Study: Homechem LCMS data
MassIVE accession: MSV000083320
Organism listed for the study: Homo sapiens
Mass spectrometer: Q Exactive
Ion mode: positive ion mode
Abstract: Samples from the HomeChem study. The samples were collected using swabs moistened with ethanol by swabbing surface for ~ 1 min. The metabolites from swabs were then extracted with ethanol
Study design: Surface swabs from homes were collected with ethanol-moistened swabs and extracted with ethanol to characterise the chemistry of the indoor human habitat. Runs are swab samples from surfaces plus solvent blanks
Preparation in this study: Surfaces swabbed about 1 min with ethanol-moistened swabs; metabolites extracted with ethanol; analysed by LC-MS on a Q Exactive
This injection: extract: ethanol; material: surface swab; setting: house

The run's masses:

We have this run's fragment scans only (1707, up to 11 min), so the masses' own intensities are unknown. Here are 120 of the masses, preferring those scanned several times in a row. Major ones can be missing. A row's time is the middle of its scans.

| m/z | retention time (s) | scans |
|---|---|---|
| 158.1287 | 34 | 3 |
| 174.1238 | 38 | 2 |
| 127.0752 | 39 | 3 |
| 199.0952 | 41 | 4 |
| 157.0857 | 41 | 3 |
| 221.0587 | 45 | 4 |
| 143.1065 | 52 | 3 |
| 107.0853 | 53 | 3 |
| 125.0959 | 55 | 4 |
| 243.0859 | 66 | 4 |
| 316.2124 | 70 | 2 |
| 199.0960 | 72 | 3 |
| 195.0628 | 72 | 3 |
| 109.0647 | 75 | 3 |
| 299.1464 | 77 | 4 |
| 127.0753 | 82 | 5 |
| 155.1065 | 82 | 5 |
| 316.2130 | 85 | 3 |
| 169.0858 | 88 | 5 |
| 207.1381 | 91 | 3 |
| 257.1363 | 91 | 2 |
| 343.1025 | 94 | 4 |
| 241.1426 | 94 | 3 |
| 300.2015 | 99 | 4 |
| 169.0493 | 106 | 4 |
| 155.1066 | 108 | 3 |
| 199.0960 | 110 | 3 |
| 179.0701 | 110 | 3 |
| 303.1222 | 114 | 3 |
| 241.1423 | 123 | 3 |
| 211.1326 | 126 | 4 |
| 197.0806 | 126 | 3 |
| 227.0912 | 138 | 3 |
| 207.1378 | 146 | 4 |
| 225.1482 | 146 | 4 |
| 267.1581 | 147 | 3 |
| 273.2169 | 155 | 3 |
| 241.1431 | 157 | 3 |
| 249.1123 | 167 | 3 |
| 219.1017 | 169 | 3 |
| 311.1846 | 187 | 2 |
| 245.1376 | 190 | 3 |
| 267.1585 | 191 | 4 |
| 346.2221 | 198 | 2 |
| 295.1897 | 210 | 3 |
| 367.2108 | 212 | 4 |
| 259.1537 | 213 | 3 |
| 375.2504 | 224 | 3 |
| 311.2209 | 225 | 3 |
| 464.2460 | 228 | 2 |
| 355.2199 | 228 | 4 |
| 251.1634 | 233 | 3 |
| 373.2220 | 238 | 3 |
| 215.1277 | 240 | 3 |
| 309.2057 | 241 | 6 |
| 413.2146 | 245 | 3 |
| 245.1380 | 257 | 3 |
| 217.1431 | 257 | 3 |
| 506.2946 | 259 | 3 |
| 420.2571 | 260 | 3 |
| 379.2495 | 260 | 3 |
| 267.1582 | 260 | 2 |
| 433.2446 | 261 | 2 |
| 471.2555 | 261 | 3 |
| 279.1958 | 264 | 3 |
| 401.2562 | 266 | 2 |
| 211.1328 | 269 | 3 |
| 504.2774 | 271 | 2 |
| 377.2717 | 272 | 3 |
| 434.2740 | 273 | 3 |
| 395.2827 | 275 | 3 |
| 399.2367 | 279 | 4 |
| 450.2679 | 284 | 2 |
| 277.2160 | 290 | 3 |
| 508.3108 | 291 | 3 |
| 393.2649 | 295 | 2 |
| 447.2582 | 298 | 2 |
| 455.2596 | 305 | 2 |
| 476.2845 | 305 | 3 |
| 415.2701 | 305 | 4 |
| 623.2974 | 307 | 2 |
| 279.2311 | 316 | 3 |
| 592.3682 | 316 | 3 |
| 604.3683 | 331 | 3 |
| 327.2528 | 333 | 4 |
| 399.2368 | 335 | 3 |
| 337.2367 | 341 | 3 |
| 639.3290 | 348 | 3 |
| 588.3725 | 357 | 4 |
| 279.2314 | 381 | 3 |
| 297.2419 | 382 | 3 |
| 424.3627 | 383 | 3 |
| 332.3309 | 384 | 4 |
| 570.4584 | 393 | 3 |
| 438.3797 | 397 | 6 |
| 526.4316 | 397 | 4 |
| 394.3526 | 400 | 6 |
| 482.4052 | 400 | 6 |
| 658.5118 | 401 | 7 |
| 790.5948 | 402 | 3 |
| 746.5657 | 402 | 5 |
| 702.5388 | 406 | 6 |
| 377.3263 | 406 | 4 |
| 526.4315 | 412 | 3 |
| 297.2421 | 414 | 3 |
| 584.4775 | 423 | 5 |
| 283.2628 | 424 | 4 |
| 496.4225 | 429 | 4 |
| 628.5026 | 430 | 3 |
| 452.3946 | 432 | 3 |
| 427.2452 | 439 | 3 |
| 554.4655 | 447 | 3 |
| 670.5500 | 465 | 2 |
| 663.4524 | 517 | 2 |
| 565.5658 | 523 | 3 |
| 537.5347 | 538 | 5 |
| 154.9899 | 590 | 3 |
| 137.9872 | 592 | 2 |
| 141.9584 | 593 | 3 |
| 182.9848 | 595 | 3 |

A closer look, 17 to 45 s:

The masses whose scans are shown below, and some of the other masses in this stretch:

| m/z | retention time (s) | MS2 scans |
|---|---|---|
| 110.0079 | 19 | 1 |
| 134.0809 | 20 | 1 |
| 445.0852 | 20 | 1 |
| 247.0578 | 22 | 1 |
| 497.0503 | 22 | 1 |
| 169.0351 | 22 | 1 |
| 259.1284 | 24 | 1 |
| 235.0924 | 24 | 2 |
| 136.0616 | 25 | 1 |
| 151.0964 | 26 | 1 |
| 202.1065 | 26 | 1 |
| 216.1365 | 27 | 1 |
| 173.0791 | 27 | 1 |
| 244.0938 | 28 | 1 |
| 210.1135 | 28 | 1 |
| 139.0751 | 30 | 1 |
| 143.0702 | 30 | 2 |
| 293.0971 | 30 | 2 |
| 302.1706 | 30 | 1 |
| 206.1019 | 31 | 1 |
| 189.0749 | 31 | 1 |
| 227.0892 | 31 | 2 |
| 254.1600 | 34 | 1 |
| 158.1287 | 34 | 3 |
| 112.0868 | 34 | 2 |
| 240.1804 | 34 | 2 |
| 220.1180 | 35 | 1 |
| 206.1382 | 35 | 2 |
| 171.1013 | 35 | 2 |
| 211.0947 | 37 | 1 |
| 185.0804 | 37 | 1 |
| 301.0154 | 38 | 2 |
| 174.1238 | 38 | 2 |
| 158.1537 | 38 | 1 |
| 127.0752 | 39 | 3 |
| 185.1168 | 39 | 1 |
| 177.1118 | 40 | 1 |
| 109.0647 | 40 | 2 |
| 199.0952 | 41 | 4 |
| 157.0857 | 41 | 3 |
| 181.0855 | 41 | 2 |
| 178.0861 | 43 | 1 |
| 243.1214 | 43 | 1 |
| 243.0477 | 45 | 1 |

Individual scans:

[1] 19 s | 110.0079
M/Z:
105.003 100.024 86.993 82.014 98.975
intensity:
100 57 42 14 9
Reads as magnesium adduct ion (MgC3H4NO2+).

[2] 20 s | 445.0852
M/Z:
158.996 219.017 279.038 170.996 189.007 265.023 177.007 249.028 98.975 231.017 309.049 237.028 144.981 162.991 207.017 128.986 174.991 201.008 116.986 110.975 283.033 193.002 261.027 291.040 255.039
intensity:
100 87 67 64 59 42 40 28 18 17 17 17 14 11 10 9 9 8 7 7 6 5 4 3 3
Precursor loses C6H12O6 to 265.023. Formula candidates: C11H27O14P2+ 0.12.

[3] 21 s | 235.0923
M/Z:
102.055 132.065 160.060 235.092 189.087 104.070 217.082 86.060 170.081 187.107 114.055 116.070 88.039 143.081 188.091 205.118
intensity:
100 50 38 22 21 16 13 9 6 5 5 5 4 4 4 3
Tentatively Ethylenediaminetriacetic acid, O=C(O)CNCCN(CC(=O)O)CC(=O)O (C8H14N2O6, [M+H]+). Likely class: Carboxylic acids and derivatives.
Peak formulas, by exact mass: 235.092 = C8H15N2O6+ (precursor) | 217.082 = C8H13N2O5+ | 189.087 = C7H13N2O4+ | 160.060 = C6H10NO4+ | 132.065 = C5H10NO3+ | 116.070 = C5H10NO2+ | 114.055 = C5H8NO2+ | 104.070 = C4H10NO2+ | 102.055 = C4H8NO2+ | 88.039 = C3H6NO2+ | 86.060 = C4H8NO+
Ranked candidates for C8H14N2O6 [M+H]+: Ethylenediaminetriacetic acid, O=C(O)CNCCN(CC(=O)O)CC(=O)O (69%) | other (31%)

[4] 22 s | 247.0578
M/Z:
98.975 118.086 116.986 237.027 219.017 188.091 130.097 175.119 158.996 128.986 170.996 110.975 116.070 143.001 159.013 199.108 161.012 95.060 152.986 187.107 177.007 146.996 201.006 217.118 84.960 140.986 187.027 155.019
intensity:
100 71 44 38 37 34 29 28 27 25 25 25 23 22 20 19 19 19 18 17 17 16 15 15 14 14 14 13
Low-mass fragments fit 130.097 C5H12N3O+, 118.086 C5H12NO2+, 116.070 C5H10NO2+, 95.060 C5H7N2+.

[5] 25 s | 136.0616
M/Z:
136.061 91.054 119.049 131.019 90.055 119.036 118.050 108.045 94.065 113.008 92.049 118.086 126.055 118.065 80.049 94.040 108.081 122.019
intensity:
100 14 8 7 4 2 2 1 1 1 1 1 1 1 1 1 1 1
Ion formula C5H6N5+; adduct and structure open.

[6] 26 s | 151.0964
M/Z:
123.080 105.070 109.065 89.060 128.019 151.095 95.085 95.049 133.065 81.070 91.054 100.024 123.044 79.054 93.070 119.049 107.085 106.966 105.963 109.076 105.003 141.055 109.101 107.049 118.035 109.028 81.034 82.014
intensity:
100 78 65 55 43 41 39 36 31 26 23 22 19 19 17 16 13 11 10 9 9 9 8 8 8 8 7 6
Best ion formula, uncertain: C6H15O4+.

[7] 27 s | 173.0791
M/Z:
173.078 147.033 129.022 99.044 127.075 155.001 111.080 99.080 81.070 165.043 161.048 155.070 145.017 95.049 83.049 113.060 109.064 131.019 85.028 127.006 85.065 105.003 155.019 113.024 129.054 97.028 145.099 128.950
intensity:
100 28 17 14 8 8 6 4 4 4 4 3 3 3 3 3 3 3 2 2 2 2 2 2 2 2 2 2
Best ion formula, uncertain: C6H14NaO4+. Another ion of the same compound would help confirm this.

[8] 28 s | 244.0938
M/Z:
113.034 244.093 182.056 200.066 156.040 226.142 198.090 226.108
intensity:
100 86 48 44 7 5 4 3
Ion formula C9H19KNO4+; adduct and structure open. Another ion of the same compound would help confirm this. Much of the strong signal is not assigned to this ion.

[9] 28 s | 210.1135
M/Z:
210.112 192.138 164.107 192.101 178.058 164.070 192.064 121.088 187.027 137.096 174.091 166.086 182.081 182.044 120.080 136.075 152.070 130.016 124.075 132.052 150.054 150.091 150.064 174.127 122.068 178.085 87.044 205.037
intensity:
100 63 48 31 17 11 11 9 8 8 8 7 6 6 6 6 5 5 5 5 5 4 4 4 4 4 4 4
Ion formula C11H16NO3+; adduct and structure open.
Peak formulas, by exact mass: 210.112 = C11H16NO3+ (precursor) | 192.101 = C11H14NO2+ | 182.081 = C9H12NO3+ | 178.085 = C10H12NO2+ | 174.091 = C11H12NO+ | 166.086 = C9H12NO2+ | 164.107 = C10H14NO+ | 164.070 = C9H10NO2+ | 152.070 = C8H10NO2+ | 150.091 = C9H12NO+ | 150.054 = C8H8NO2+ | 137.096 = C9H13O+ | 136.075 = C8H10NO+ | 124.075 = C7H10NO+ | 120.080 = C8H10N+ | 87.044 = C4H7O2+

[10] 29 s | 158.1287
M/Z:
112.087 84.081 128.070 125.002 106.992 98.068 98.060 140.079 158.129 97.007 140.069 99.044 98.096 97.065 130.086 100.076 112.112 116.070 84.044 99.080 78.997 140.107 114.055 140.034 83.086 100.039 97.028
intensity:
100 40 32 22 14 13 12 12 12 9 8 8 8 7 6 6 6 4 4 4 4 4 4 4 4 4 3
Best ion formula, uncertain: C7H16N3O+.
Peak formulas, by exact mass: 158.129 = C7H16N3O+ (precursor) | 112.087 = C5H10N3+ | 100.076 = C5H10NO+ | 99.080 = C6H11O+ | 98.096 = C6H12N+ | 98.060 = C5H8NO+ | 97.065 = C6H9O+ | 84.081 = C5H10N+ | 84.044 = C4H6NO+

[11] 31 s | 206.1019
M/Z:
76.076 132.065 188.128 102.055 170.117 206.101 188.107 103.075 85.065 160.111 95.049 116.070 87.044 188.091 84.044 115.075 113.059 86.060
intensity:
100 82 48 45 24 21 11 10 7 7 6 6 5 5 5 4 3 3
C8H16NO5+; most likely C8H15NO5 as [M+H]+. No structure assigned.
Peak formulas, by exact mass: 206.101 = C8H16NO5+ (precursor) | 188.091 = C8H14NO4+ | 132.065 = C5H10NO3+ | 116.070 = C5H10NO2+ | 103.075 = C5H11O2+ | 102.055 = C4H8NO2+ | 95.049 = C6H7O+ | 87.044 = C4H7O2+ | 85.065 = C5H9O+ | 84.044 = C4H6NO+ | 76.076 = C3H10NO+

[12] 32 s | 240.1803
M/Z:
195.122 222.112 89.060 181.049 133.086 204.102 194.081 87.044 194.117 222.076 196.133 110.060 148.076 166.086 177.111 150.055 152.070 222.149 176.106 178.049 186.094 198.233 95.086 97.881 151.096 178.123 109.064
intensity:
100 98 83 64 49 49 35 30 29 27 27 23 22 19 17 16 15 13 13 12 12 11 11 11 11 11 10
Ion formula C10H26NO5+; adduct and structure open. This scan alone may not settle the call.

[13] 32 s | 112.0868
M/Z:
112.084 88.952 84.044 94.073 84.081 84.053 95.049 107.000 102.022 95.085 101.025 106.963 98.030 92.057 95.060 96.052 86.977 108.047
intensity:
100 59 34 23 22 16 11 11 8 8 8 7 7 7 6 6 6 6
C5H10N3+; most likely C5H9N3 as [M+H]+. No structure assigned.

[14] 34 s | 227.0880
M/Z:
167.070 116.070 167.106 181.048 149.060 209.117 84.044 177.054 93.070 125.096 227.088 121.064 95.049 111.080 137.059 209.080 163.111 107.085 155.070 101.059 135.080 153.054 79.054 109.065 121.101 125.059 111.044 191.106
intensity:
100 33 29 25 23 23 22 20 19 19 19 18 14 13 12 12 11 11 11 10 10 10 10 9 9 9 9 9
Best ion formula, uncertain: C9H16NaO5+.
Peak formulas, by exact mass: 227.088 = C9H16NaO5+ (precursor) | 167.070 = C9H11O3+ | 155.070 = C8H11O3+ | 153.054 = C8H9O3+ | 149.060 = C9H9O2+ | 137.059 = C8H9O2+ | 125.059 = C7H9O2+ | 121.064 = C8H9O+ | 111.080 = C7H11O+ | 111.044 = C6H7O2+ | 109.065 = C7H9O+ | 107.085 = C8H11+ | 101.059 = C5H9O2+ | 95.049 = C6H7O+ | 93.070 = C7H9+ | 79.054 = C6H7+

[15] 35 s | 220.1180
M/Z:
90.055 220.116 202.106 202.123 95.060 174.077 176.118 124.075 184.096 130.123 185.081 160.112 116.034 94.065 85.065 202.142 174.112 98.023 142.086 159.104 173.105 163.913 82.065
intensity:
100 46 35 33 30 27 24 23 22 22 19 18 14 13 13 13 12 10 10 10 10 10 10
[M+H]+ of C9H17NO5, probably pantothenic acid, CC(C)(CO)C(O)C(=O)NCCC(=O)O.
Peak formulas, by exact mass: 220.116 = C9H18NO5+ (precursor) | 202.106 = C9H16NO4+ | 185.081 = C9H13O4+ | 184.096 = C9H14NO3+ | 174.112 = C8H16NO3+ | 142.086 = C7H12NO2+ | 130.123 = C7H16NO+ | 124.075 = C7H10NO+ | 116.034 = C4H6NO3+ (*C(=O)NCCC(=O)O) | 98.023 = C4H4NO2+ | 94.065 = C6H8N+ | 90.055 = C3H8NO2+ | 85.065 = C5H9O+ | 82.065 = C5H8N+
Ranked candidates for C9H17NO5 [M+H]+: pantothenic acid, CC(C)(CO)C(O)C(=O)NCCC(=O)O (85%) | other (15%)

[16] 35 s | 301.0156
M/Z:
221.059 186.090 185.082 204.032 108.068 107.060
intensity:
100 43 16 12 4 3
Precursor loses SO3 to 221.059. Formula candidates: C10H10ClN4O3S+ 0.28.

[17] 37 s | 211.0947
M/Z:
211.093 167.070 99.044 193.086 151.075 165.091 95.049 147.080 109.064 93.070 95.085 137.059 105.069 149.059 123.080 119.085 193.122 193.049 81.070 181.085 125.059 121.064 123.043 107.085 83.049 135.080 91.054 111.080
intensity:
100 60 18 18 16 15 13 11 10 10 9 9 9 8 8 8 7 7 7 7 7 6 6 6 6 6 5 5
Best ion formula, uncertain: C9H16NaO4+. This scan alone may not settle the call.
Peak formulas, by exact mass: 211.093 = C9H16NaO4+ (precursor) | 151.075 = C9H11O2+ | 137.059 = C8H9O2+ | 125.059 = C7H9O2+ | 123.043 = C7H7O2+ | 121.064 = C8H9O+ | 119.085 = C9H11+ | 111.080 = C7H11O+ | 109.064 = C7H9O+ | 107.085 = C8H11+ | 105.069 = C8H9+ | 99.044 = C5H7O2+ | 95.085 = C7H11+ | 95.049 = C6H7O+ | 93.070 = C7H9+ | 91.054 = C7H7+ | 83.049 = C5H7O+ | 81.070 = C6H9+

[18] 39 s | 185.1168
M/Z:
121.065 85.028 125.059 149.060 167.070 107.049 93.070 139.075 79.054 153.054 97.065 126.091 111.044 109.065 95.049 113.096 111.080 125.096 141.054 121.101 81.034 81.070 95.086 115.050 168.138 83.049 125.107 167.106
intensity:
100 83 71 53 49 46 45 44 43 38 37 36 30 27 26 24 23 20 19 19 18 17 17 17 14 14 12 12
C10H17O3+; most likely C10H16O3 as [M+H]+. No structure assigned.
Peak formulas, by exact mass: 167.106 = C10H15O2+ | 141.054 = C7H9O3+ | 139.075 = C8H11O2+ | 125.059 = C7H9O2+ | 121.065 = C8H9O+ | 113.096 = C7H13O+ | 111.080 = C7H11O+ | 111.044 = C6H7O2+ | 109.065 = C7H9O+ | 107.049 = C7H7O+ | 97.065 = C6H9O+ | 95.086 = C7H11+ | 95.049 = C6H7O+ | 93.070 = C7H9+ | 85.028 = C4H5O2+ | 83.049 = C5H7O+ | 81.070 = C6H9+ | 81.034 = C5H5O+ | 79.054 = C6H7+

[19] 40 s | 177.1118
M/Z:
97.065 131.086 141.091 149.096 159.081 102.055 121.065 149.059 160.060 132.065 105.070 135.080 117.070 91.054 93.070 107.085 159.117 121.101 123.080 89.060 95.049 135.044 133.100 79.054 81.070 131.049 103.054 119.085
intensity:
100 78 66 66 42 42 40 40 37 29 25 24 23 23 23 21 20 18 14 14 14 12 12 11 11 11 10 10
C8H17O4+; most likely C8H16O4 as [M+H]+. No structure assigned.

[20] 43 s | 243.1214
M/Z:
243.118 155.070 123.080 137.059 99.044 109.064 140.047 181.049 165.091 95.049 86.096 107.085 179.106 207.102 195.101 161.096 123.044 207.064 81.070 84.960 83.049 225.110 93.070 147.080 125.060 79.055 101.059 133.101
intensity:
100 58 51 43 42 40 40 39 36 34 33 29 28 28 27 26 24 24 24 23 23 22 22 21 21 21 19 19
Precursor loses H2O to 225.110, CH2O2 + H2O to 179.106, C6H10O5 to 81.070. Low-mass fragments fit 133.101 C10H13+, 107.085 C8H11+, 93.070 C7H9+, 86.096 C5H12N+, 81.070 C6H9+, 79.055 C6H7+. Often a marker: 86.096 (leucine or isoleucine immonium); isomers are possible.

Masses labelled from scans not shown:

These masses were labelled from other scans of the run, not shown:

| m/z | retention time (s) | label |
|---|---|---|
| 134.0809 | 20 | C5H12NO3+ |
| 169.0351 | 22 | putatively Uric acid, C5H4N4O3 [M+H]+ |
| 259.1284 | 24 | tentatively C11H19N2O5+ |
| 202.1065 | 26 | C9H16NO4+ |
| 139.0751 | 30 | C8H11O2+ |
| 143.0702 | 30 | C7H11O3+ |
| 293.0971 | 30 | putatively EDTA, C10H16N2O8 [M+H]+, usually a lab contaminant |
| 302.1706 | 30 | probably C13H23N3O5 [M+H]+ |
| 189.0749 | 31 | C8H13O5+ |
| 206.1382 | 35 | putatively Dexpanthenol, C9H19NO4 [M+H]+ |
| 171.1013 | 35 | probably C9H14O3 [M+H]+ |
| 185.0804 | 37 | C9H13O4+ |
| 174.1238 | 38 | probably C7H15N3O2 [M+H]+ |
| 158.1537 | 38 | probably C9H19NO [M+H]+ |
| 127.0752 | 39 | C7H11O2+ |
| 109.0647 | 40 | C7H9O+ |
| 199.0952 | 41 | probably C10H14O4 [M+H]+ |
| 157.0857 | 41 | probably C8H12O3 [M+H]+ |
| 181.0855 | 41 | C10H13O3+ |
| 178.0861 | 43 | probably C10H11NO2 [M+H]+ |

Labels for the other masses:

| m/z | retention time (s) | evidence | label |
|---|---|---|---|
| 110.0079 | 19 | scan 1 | probably a magnesium adduct ion |
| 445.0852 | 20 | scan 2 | unlabelled |
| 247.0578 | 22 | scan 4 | unlabelled |
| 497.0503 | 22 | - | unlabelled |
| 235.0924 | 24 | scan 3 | tentatively Ethylenediaminetriacetic acid, C8H14N2O6 [M+H]+ |
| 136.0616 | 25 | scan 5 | probably C5H6N5+ |
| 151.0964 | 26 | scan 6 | tentatively C6H15O4+ |
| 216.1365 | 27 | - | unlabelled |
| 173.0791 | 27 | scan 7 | tentatively C6H14NaO4+ |
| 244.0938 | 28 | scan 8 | probably C9H19KNO4+ (the spectrum may be mixed) |
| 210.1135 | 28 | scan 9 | C11H16NO3+ |
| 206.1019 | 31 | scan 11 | probably C8H15NO5 [M+H]+ |
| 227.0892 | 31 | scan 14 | tentatively C9H16NaO5+ |
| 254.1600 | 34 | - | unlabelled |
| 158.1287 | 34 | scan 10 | tentatively C7H16N3O+ |
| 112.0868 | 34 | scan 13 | probably C5H9N3 [M+H]+ |
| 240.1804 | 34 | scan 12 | probably C10H26NO5+ |
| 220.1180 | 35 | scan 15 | likely pantothenic acid, C9H17NO5 [M+H]+ |
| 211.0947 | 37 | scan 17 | tentatively C9H16NaO4+ |
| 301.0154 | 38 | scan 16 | unlabelled |
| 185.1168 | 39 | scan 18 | probably C10H16O3 [M+H]+ |
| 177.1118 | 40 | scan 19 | probably C8H16O4 [M+H]+ |
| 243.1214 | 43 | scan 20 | unlabelled |
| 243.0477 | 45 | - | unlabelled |